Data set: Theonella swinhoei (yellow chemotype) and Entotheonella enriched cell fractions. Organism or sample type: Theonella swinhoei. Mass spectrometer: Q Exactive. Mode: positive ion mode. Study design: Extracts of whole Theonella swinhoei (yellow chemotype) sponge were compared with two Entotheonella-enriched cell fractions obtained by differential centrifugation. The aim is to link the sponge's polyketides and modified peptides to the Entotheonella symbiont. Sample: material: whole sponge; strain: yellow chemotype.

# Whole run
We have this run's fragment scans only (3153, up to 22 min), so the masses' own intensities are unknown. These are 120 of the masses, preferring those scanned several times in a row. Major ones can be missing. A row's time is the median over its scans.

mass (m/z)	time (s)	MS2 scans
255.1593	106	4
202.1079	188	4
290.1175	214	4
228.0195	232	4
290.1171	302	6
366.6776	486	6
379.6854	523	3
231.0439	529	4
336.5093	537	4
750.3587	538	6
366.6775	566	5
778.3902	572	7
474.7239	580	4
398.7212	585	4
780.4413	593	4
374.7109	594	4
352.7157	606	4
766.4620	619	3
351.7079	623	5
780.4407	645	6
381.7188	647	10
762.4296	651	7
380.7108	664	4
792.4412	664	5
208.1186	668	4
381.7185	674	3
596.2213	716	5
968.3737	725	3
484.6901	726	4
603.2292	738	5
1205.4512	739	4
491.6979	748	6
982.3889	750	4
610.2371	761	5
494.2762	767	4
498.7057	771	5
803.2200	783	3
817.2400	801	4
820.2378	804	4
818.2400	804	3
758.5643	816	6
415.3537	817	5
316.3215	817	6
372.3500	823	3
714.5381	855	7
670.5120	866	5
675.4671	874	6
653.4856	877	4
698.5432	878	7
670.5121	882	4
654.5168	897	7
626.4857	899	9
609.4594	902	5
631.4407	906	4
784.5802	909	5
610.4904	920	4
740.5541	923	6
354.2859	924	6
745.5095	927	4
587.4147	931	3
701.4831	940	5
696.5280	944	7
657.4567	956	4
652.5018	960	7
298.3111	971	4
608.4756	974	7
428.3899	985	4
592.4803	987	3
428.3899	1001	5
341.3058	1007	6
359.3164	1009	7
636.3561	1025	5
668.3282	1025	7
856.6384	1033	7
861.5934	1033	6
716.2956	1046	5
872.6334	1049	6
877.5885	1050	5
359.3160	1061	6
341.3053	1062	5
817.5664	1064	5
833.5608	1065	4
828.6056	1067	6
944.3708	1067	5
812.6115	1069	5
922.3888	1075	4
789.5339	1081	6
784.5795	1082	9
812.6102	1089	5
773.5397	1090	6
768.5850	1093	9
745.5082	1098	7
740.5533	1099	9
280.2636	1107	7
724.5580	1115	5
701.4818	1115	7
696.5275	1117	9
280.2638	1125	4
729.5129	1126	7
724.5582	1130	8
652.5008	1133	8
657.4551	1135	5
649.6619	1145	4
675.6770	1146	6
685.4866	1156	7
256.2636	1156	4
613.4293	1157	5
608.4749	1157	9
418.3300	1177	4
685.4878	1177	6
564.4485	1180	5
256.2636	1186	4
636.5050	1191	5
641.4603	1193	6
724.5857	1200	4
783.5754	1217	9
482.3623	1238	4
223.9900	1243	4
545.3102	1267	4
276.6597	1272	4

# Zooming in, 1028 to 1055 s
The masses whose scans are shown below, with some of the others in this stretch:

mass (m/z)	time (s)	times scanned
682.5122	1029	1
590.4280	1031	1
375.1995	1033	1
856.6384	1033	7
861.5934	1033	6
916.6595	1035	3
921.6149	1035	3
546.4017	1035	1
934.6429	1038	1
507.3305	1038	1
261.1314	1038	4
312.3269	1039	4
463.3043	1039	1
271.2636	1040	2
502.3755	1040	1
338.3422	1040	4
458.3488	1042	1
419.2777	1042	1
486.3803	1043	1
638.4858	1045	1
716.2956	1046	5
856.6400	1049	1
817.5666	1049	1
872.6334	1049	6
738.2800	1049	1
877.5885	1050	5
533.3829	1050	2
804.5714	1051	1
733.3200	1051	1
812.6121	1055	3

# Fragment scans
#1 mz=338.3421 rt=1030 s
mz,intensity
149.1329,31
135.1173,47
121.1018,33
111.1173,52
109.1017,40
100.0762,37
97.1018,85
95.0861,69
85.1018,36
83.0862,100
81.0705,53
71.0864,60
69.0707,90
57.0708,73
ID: Likely formula C22H43NO ([M+H]+, ion C22H44NO+). Likely class: Fatty Acyls.
Peak assignments: m/z 149.1329 C11H17+; m/z 135.1173 C10H15+; m/z 121.1018 C9H13+; m/z 111.1173 C8H15+; m/z 109.1017 C8H13+; m/z 100.0762 C5H10NO+; m/z 97.1018 C7H13+; m/z 95.0861 C7H11+; m/z 85.1018 C6H13+; m/z 83.0862 C6H11+; m/z 81.0705 C6H9+; m/z 71.0864 C5H11+; m/z 69.0707 C5H9+; m/z 57.0708 C4H9+

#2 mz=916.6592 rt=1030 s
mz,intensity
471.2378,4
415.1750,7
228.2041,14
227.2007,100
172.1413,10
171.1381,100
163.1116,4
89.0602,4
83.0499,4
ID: Likely formula C46H90O16 ([M+NH4]+, ion C46H94NO16+).
Ranked candidates for C46H90O16 [M+NH4]+: CCCCCCCCCCCC(=O)OCCOCCOCCOCCOCCOCCOCCOCCOCCOCCOCCOCCOCCOC(=O)CCCCCCC (in silico): 22%; other: 78%
Peak assignments: m/z 415.1750 C23H27O7+; m/z 227.2007 C14H27O2+; m/z 171.1381 C10H19O2+; m/z 163.1116 C11H15O+; m/z 89.0602 C4H9O2+

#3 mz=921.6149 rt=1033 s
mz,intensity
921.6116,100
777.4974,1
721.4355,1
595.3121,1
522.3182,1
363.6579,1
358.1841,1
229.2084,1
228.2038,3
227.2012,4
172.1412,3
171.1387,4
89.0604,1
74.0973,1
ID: Comes out with scan 2, and together they fit one molecule, C46H90O16, as [M+NH4]+ there and [M+Na]+ here. The ion is then C46H90NaO16+.
Peak assignments: m/z 921.6116 C46H90NaO16+ precursor; m/z 777.4974 C38H74NaO14+; m/z 721.4355 C34H66NaO14+; m/z 227.2012 C14H27O2+; m/z 171.1387 C10H19O2+; m/z 89.0604 C4H9O2+

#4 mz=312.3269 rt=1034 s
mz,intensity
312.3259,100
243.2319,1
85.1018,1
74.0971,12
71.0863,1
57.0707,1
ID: The ion is C20H42NO+. Likely class: Fatty Acyls.
Peak assignments: m/z 312.3259 C20H42NO+ precursor; m/z 85.1018 C6H13+; m/z 74.0971 C4H12N+; m/z 71.0863 C5H11+; m/z 57.0707 C4H9+

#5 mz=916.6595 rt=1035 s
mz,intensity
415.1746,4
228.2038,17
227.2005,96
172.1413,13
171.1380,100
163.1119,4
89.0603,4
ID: Likely formula C46H90O16 ([M+NH4]+, ion C46H94NO16+).
Ranked candidates for C46H90O16 [M+NH4]+: CCCCCCCCCCCC(=O)OCCOCCOCCOCCOCCOCCOCCOCCOCCOCCOCCOCCOCCOC(=O)CCCCCCC (in silico): 22%; other: 78%
Peak assignments: m/z 227.2005 C14H27O2+; m/z 171.1380 C10H19O2+; m/z 163.1119 C11H15O+

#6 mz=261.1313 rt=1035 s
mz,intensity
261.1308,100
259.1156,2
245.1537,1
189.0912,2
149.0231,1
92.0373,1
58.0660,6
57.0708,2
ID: Low-mass fragments fit 58.0660 C3H8N+.

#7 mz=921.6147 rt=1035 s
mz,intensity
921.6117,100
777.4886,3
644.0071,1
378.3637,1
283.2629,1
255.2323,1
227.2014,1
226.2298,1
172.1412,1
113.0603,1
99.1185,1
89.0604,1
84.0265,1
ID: Elutes with scan 2, and together they fit one molecule, C46H90O16, as [M+NH4]+ there and [M+Na]+ here. That would make the ion C46H90NaO16+.

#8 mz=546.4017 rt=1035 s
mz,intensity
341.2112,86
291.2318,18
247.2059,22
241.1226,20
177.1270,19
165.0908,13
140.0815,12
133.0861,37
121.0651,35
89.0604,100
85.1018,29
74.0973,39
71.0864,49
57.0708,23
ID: Best ion formula, uncertain: C29H56NO8+.
Peak assignments: m/z 291.2318 C19H31O2+; m/z 247.2059 C17H27O+; m/z 241.1226 C16H17O2+; m/z 165.0908 C10H13O2+; m/z 121.0651 C8H9O+; m/z 85.1018 C6H13+; m/z 71.0864 C5H11+; m/z 57.0708 C4H9+

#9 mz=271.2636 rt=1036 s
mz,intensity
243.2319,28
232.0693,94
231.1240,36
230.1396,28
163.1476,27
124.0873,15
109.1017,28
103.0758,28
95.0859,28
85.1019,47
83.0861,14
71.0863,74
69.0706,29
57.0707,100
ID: Likely formula C17H34O2 ([M+H]+, ion C17H35O2+).
Peak assignments: m/z 243.2319 C15H31O2+ (C2H4 lost); m/z 109.1017 C8H13+; m/z 103.0758 C5H11O2+; m/z 95.0859 C7H11+; m/z 85.1019 C6H13+; m/z 83.0861 C6H11+; m/z 71.0863 C5H11+; m/z 69.0706 C5H9+; m/z 57.0707 C4H9+

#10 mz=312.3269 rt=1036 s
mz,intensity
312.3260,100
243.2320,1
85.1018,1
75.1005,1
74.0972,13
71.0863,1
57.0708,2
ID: The ion is C20H42NO+. Likely class: Fatty Acyls.
Peak assignments: m/z 312.3260 C20H42NO+ precursor; m/z 85.1018 C6H13+; m/z 74.0972 C4H12N+; m/z 71.0863 C5H11+; m/z 57.0708 C4H9+

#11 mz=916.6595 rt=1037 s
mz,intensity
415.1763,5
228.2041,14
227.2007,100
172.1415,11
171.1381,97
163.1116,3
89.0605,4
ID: Likely formula C46H90O16 ([M+NH4]+, ion C46H94NO16+).
Ranked candidates for C46H90O16 [M+NH4]+: CCCCCCCCCCCC(=O)OCCOCCOCCOCCOCCOCCOCCOCCOCCOCCOCCOCCOCCOC(=O)CCCCCCC (in silico): 22%; other: 78%
Peak assignments: m/z 415.1763 C23H27O7+; m/z 227.2007 C14H27O2+; m/z 171.1381 C10H19O2+; m/z 89.0605 C4H9O2+

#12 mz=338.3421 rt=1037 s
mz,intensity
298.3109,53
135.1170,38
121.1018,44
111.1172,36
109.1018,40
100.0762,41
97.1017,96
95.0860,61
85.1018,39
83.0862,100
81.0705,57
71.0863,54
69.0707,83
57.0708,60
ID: Likely formula C22H43NO ([M+H]+, ion C22H44NO+). Likely class: Fatty Acyls.
Peak assignments: m/z 298.3109 C19H40NO+ (C3H4 lost); m/z 135.1170 C10H15+; m/z 121.1018 C9H13+; m/z 111.1172 C8H15+; m/z 109.1018 C8H13+; m/z 100.0762 C5H10NO+; m/z 97.1017 C7H13+; m/z 95.0860 C7H11+; m/z 85.1018 C6H13+; m/z 83.0862 C6H11+; m/z 81.0705 C6H9+; m/z 71.0863 C5H11+; m/z 69.0707 C5H9+; m/z 57.0708 C4H9+

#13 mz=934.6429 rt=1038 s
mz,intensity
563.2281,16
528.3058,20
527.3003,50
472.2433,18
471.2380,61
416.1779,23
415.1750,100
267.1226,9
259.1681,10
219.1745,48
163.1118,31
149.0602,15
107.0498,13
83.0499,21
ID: [M+NH4]+ of C56H84O10; best candidate, uncertain: CC(C)(C)c1cc(CCC(=O)OCC(CO)(COC(=O)CCc2cc(C(C)(C)C)c(O)c(C(C)(C)C)c2)COC(=O)CCc2cc(C(C)(C)C)c(O)c(C(C)(C)C)c2)cc(C(C)(C)C)c1O. Likely class: Benzene and substituted derivatives.
Ranked candidates for C56H84O10 [M+NH4]+: CC(C)(C)c1cc(CCC(=O)OCC(CO)(COC(=O)CCc2cc(C(C)(C)C)c(O)c(C(C)(C)C)c2)COC(=O)CCc2cc(C(C)(C)C)c(O)c(C(C)(C)C)c2)cc(C(C)(C)C)c1O: 66%; other: 34%
Peak assignments: m/z 527.3003 C31H43O7+; m/z 471.2380 C27H35O7+; m/z 415.1750 C23H27O7+; m/z 267.1226 C14H19O5+; m/z 219.1745 C15H23O+; m/z 163.1118 C11H15O+; m/z 149.0602 C9H9O2+; m/z 107.0498 C7H7O+; m/z 83.0499 C5H7O+

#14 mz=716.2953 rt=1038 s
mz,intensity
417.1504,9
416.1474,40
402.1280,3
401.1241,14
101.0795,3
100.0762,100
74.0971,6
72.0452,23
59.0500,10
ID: Low-mass fragments fit 100.0762 C5H10NO+, 74.0971 C4H12N+, 72.0452 C3H6NO+, 59.0500 C3H7O+.

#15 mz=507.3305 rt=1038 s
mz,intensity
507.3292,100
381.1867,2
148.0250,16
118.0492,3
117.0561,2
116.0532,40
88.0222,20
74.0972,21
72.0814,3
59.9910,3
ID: The ion is C27H48NaO7+. Another ion of the same compound would help confirm this.

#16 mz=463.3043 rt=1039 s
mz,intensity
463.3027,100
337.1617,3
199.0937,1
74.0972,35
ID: The ion is C25H44NaO6+. Another ion of the same compound would help confirm this.

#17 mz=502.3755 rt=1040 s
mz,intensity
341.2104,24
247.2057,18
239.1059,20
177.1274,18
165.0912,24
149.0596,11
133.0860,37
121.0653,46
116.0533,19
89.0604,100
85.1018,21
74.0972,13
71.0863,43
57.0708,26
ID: [M+NH4]+ of C27H48O7; a weak lead is CCCCCCCCCc1ccc(OCCOCCOCCOCCOCCOCCO)cc1 or something close to it. Likely class: Phenol ethers.
Ranked candidates for C27H48O7 [M+NH4]+: CCCCCCCCCc1ccc(OCCOCCOCCOCCOCCOCCO)cc1: 22%; CCCCCCC(C)(C)c1ccc(OCCOCCOCCOCCOCCOCCO)cc1: 15%; CCCCCCCCCc1ccccc1OCCOCCOCCOCCOCCOCCO: 5%; other: 58%
Peak assignments: m/z 247.2057 C17H27O+; m/z 177.1274 C12H17O+; m/z 165.0912 C10H13O2+; m/z 149.0596 C9H9O2+; m/z 121.0653 C8H9O+; m/z 85.1018 C6H13+; m/z 71.0863 C5H11+; m/z 57.0708 C4H9+

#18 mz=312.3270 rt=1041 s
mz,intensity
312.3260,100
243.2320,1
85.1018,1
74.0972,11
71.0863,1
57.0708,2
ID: The ion is C20H42NO+. Likely class: Fatty Acyls.
Peak assignments: m/z 312.3260 C20H42NO+ precursor; m/z 85.1018 C6H13+; m/z 74.0972 C4H12N+; m/z 71.0863 C5H11+; m/z 57.0708 C4H9+

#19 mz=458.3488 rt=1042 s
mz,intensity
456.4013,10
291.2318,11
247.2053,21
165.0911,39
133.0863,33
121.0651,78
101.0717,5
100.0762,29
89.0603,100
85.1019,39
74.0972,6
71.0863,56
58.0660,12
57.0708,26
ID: The ion is C25H48NO6+.
Peak assignments: m/z 165.0911 C10H13O2+; m/z 121.0651 C8H9O+; m/z 85.1019 C6H13+; m/z 71.0863 C5H11+; m/z 57.0708 C4H9+

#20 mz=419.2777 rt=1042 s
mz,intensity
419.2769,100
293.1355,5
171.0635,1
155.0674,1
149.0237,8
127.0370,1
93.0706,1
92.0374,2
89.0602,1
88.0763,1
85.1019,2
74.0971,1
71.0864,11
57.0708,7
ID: Likely formula C23H40O5 ([M+Na]+, ion C23H40NaO5+). Another ion of the same compound would help confirm this.
Peak assignments: m/z 419.2769 C23H40NaO5+ precursor; m/z 171.0635 C6H12NaO4+; m/z 155.0674 C6H12NaO3+; m/z 149.0237 C8H5O3+; m/z 127.0370 C4H8NaO3+; m/z 93.0706 C7H9+; m/z 85.1019 C6H13+; m/z 71.0864 C5H11+; m/z 57.0708 C4H9+

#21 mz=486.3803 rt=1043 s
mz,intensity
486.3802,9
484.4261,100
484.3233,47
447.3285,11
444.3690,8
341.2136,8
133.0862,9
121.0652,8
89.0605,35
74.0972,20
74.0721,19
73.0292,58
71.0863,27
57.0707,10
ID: Low-mass fragments fit 133.0862 C6H13O3+, 121.0652 C8H9O+, 89.0605 C4H9O2+, 74.0972 C4H12N+, 74.0721 C2H8N3+, 73.0292 C3H5O2+, 71.0863 C5H11+, 57.0707 C4H9+. Possible markers: 89.0605 (polyethylene glycol unit).

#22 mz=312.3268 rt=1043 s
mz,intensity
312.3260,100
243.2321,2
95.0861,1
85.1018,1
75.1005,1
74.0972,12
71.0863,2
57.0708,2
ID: The ion is C20H42NO+.
Peak assignments: m/z 312.3260 C20H42NO+ precursor; m/z 95.0861 C7H11+; m/z 85.1018 C6H13+; m/z 74.0972 C4H12N+; m/z 71.0863 C5H11+; m/z 57.0708 C4H9+

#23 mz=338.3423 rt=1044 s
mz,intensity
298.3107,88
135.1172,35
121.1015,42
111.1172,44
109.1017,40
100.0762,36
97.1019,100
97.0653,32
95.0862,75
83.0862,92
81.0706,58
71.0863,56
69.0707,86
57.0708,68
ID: FA 22:1 amide, C22H43NO, [M+H]+ (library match). Double-bond position and branching are not determined. Belongs to fatty acid amide.
Peak assignments: m/z 135.1172 C10H15+; m/z 121.1015 C9H13+; m/z 111.1172 C8H15+; m/z 109.1017 C8H13+; m/z 100.0762 C5H10NO+; m/z 97.1019 C7H13+; m/z 97.0653 C6H9O+; m/z 95.0862 C7H11+; m/z 83.0862 C6H11+; m/z 81.0706 C6H9+; m/z 71.0863 C5H11+; m/z 69.0707 C5H9+; m/z 57.0708 C4H9+

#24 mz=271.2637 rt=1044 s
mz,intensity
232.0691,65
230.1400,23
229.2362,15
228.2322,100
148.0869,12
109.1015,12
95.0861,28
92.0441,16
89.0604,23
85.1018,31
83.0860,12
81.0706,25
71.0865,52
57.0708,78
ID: Likely formula C17H34O2 ([M+H]+, ion C17H35O2+).
Peak assignments: m/z 109.1015 C8H13+; m/z 95.0861 C7H11+; m/z 85.1018 C6H13+; m/z 83.0860 C6H11+; m/z 81.0706 C6H9+; m/z 71.0865 C5H11+; m/z 57.0708 C4H9+

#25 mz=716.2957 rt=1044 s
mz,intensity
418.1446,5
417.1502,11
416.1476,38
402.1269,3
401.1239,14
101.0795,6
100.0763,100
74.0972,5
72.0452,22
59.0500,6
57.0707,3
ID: Low-mass fragments fit 100.0763 C5H10NO+, 72.0452 C3H6NO+, 59.0500 C3H7O+.

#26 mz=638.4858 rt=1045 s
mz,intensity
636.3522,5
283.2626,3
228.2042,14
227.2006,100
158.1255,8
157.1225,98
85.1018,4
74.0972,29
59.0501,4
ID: Best ion formula, uncertain: C33H68NO10+. Likely class: Fatty Acyls.
Peak assignments: m/z 227.2006 C14H27O2+; m/z 157.1225 C9H17O2+

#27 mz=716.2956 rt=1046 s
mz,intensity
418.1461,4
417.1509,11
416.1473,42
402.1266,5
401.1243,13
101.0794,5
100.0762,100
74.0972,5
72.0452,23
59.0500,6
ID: Low-mass fragments fit 100.0762 C5H10NO+, 74.0972 C4H12N+, 72.0452 C3H6NO+, 59.0500 C3H7O+.

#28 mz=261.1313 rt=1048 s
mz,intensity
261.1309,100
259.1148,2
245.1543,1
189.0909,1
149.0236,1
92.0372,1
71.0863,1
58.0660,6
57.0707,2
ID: Low-mass fragments fit 71.0863 C5H11+, 58.0660 C3H8N+, 57.0707 C4H9+.

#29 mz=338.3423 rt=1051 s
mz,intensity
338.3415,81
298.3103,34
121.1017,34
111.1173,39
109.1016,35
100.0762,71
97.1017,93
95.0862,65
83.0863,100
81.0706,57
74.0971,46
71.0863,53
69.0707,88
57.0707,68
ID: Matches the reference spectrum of FA 22:1 amide: C22H43NO, ion [M+H]+. The chain is known only by its carbons and double bonds. Compound class: fatty acid amide.
Peak assignments: m/z 338.3415 C22H44NO+ precursor; m/z 121.1017 C9H13+; m/z 111.1173 C8H15+; m/z 109.1016 C8H13+; m/z 100.0762 C5H10NO+; m/z 97.1017 C7H13+; m/z 95.0862 C7H11+; m/z 83.0863 C6H11+; m/z 81.0706 C6H9+; m/z 71.0863 C5H11+; m/z 69.0707 C5H9+; m/z 57.0707 C4H9+

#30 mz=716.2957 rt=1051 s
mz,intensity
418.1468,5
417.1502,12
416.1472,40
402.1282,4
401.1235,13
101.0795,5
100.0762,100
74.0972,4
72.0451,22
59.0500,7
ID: Low-mass fragments fit 100.0762 C5H10NO+, 72.0451 C3H6NO+, 59.0500 C3H7O+.

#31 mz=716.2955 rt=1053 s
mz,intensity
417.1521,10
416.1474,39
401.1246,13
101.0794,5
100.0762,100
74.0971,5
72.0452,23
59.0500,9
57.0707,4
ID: Low-mass fragments fit 100.0762 C5H10NO+, 72.0452 C3H6NO+, 59.0500 C3H7O+.

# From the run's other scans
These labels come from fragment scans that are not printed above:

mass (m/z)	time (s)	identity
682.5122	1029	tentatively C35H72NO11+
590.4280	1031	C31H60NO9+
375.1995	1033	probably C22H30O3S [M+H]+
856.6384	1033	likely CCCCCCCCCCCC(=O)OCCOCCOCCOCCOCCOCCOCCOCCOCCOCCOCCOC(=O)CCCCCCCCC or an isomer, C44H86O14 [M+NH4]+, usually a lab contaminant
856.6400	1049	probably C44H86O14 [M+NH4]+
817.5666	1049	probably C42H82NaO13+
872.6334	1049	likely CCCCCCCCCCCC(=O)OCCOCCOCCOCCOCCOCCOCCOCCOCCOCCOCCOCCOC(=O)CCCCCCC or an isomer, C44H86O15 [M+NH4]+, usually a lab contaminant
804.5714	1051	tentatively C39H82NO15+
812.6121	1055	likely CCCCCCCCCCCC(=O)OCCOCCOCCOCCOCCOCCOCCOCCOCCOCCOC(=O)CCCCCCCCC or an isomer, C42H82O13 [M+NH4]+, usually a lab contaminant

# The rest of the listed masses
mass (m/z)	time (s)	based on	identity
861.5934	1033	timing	probably [M+Na]+ of the molecule that gives 856.6384 (C44H86O14), usually a lab contaminant
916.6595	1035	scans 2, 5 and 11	probably C46H90O16 [M+NH4]+, in a PEG-type series, so probably a contaminant
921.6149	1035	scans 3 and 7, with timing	probably [M+Na]+ of the molecule that gives 916.6595 (C46H90O16), in a PEG-type series, so probably a contaminant
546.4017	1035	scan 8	tentatively C29H56NO8+
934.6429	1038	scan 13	tentatively CC(C)(C)c1cc(CCC(=O)OCC(CO)(COC(=O)CCc2cc(C(C)(C)C)c(O)c(C(C)(C)C)c2)COC(=O)CCc2cc(C(C)(C)C)c(O)c(C(C)(C)C)c2)cc(C(C)(C)C)c1O, C56H84O10 [M+NH4]+, usually a lab contaminant
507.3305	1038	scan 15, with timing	probably [M+Na]+ of the molecule that gives 502.3755 (tentatively CCCCCCCCCc1ccc(OCCOCCOCCOCCOCCOCCO)cc1 or an isomer), usually a lab contaminant
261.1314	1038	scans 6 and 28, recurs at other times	unlabelled (perhaps background, or a peak's tail)
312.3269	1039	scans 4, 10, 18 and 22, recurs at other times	C20H42NO+ (perhaps background, or a peak's tail)
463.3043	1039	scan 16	probably C25H44NaO6+
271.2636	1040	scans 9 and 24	probably C17H34O2 [M+H]+
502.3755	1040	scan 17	tentatively CCCCCCCCCc1ccc(OCCOCCOCCOCCOCCOCCO)cc1 or an isomer, C27H48O7 [M+NH4]+, usually a lab contaminant
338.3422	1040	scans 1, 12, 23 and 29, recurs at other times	putatively FA 22:1 amide, C22H43NO [M+H]+, usually a lab contaminant (perhaps background, or a peak's tail)
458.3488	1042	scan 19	C25H48NO6+
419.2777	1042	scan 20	probably C23H40O5 [M+Na]+
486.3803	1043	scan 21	unlabelled
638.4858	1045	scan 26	tentatively C33H68NO10+
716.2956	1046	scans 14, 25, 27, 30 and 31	unlabelled
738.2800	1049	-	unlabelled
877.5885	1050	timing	probably [M+Na]+ of the molecule that gives 872.6334 (C44H86O15), usually a lab contaminant
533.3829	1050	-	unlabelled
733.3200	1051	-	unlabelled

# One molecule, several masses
- At 1033 s, 2 masses probably come from one molecule, likely CCCCCCCCCCCC(=O)OCCOCCOCCOCCOCCOCCOCCOCCOCCOCCOCCOC(=O)CCCCCCCCC or an isomer (C44H86O14), usually a lab contaminant: 856.6384 [M+NH4]+ and 861.5934 [M+Na]+.
- At 1035 s, 2 masses probably come from one molecule, C46H90O16, in a PEG-type series, so probably a contaminant: 916.6595 [M+NH4]+ and 921.6149 [M+Na]+.
- At 1040 s, 2 masses probably come from one molecule, tentatively CCCCCCCCCc1ccc(OCCOCCOCCOCCOCCOCCO)cc1 or an isomer (C27H48O7), usually a lab contaminant: 502.3755 [M+NH4]+ and 507.3305 [M+Na]+.
- At 1049 s, 2 masses probably come from one molecule, likely CCCCCCCCCCCC(=O)OCCOCCOCCOCCOCCOCCOCCOCCOCCOCCOCCOCCOC(=O)CCCCCCC or an isomer (C44H86O15), usually a lab contaminant: 872.6334 [M+NH4]+ and 877.5885 [M+Na]+.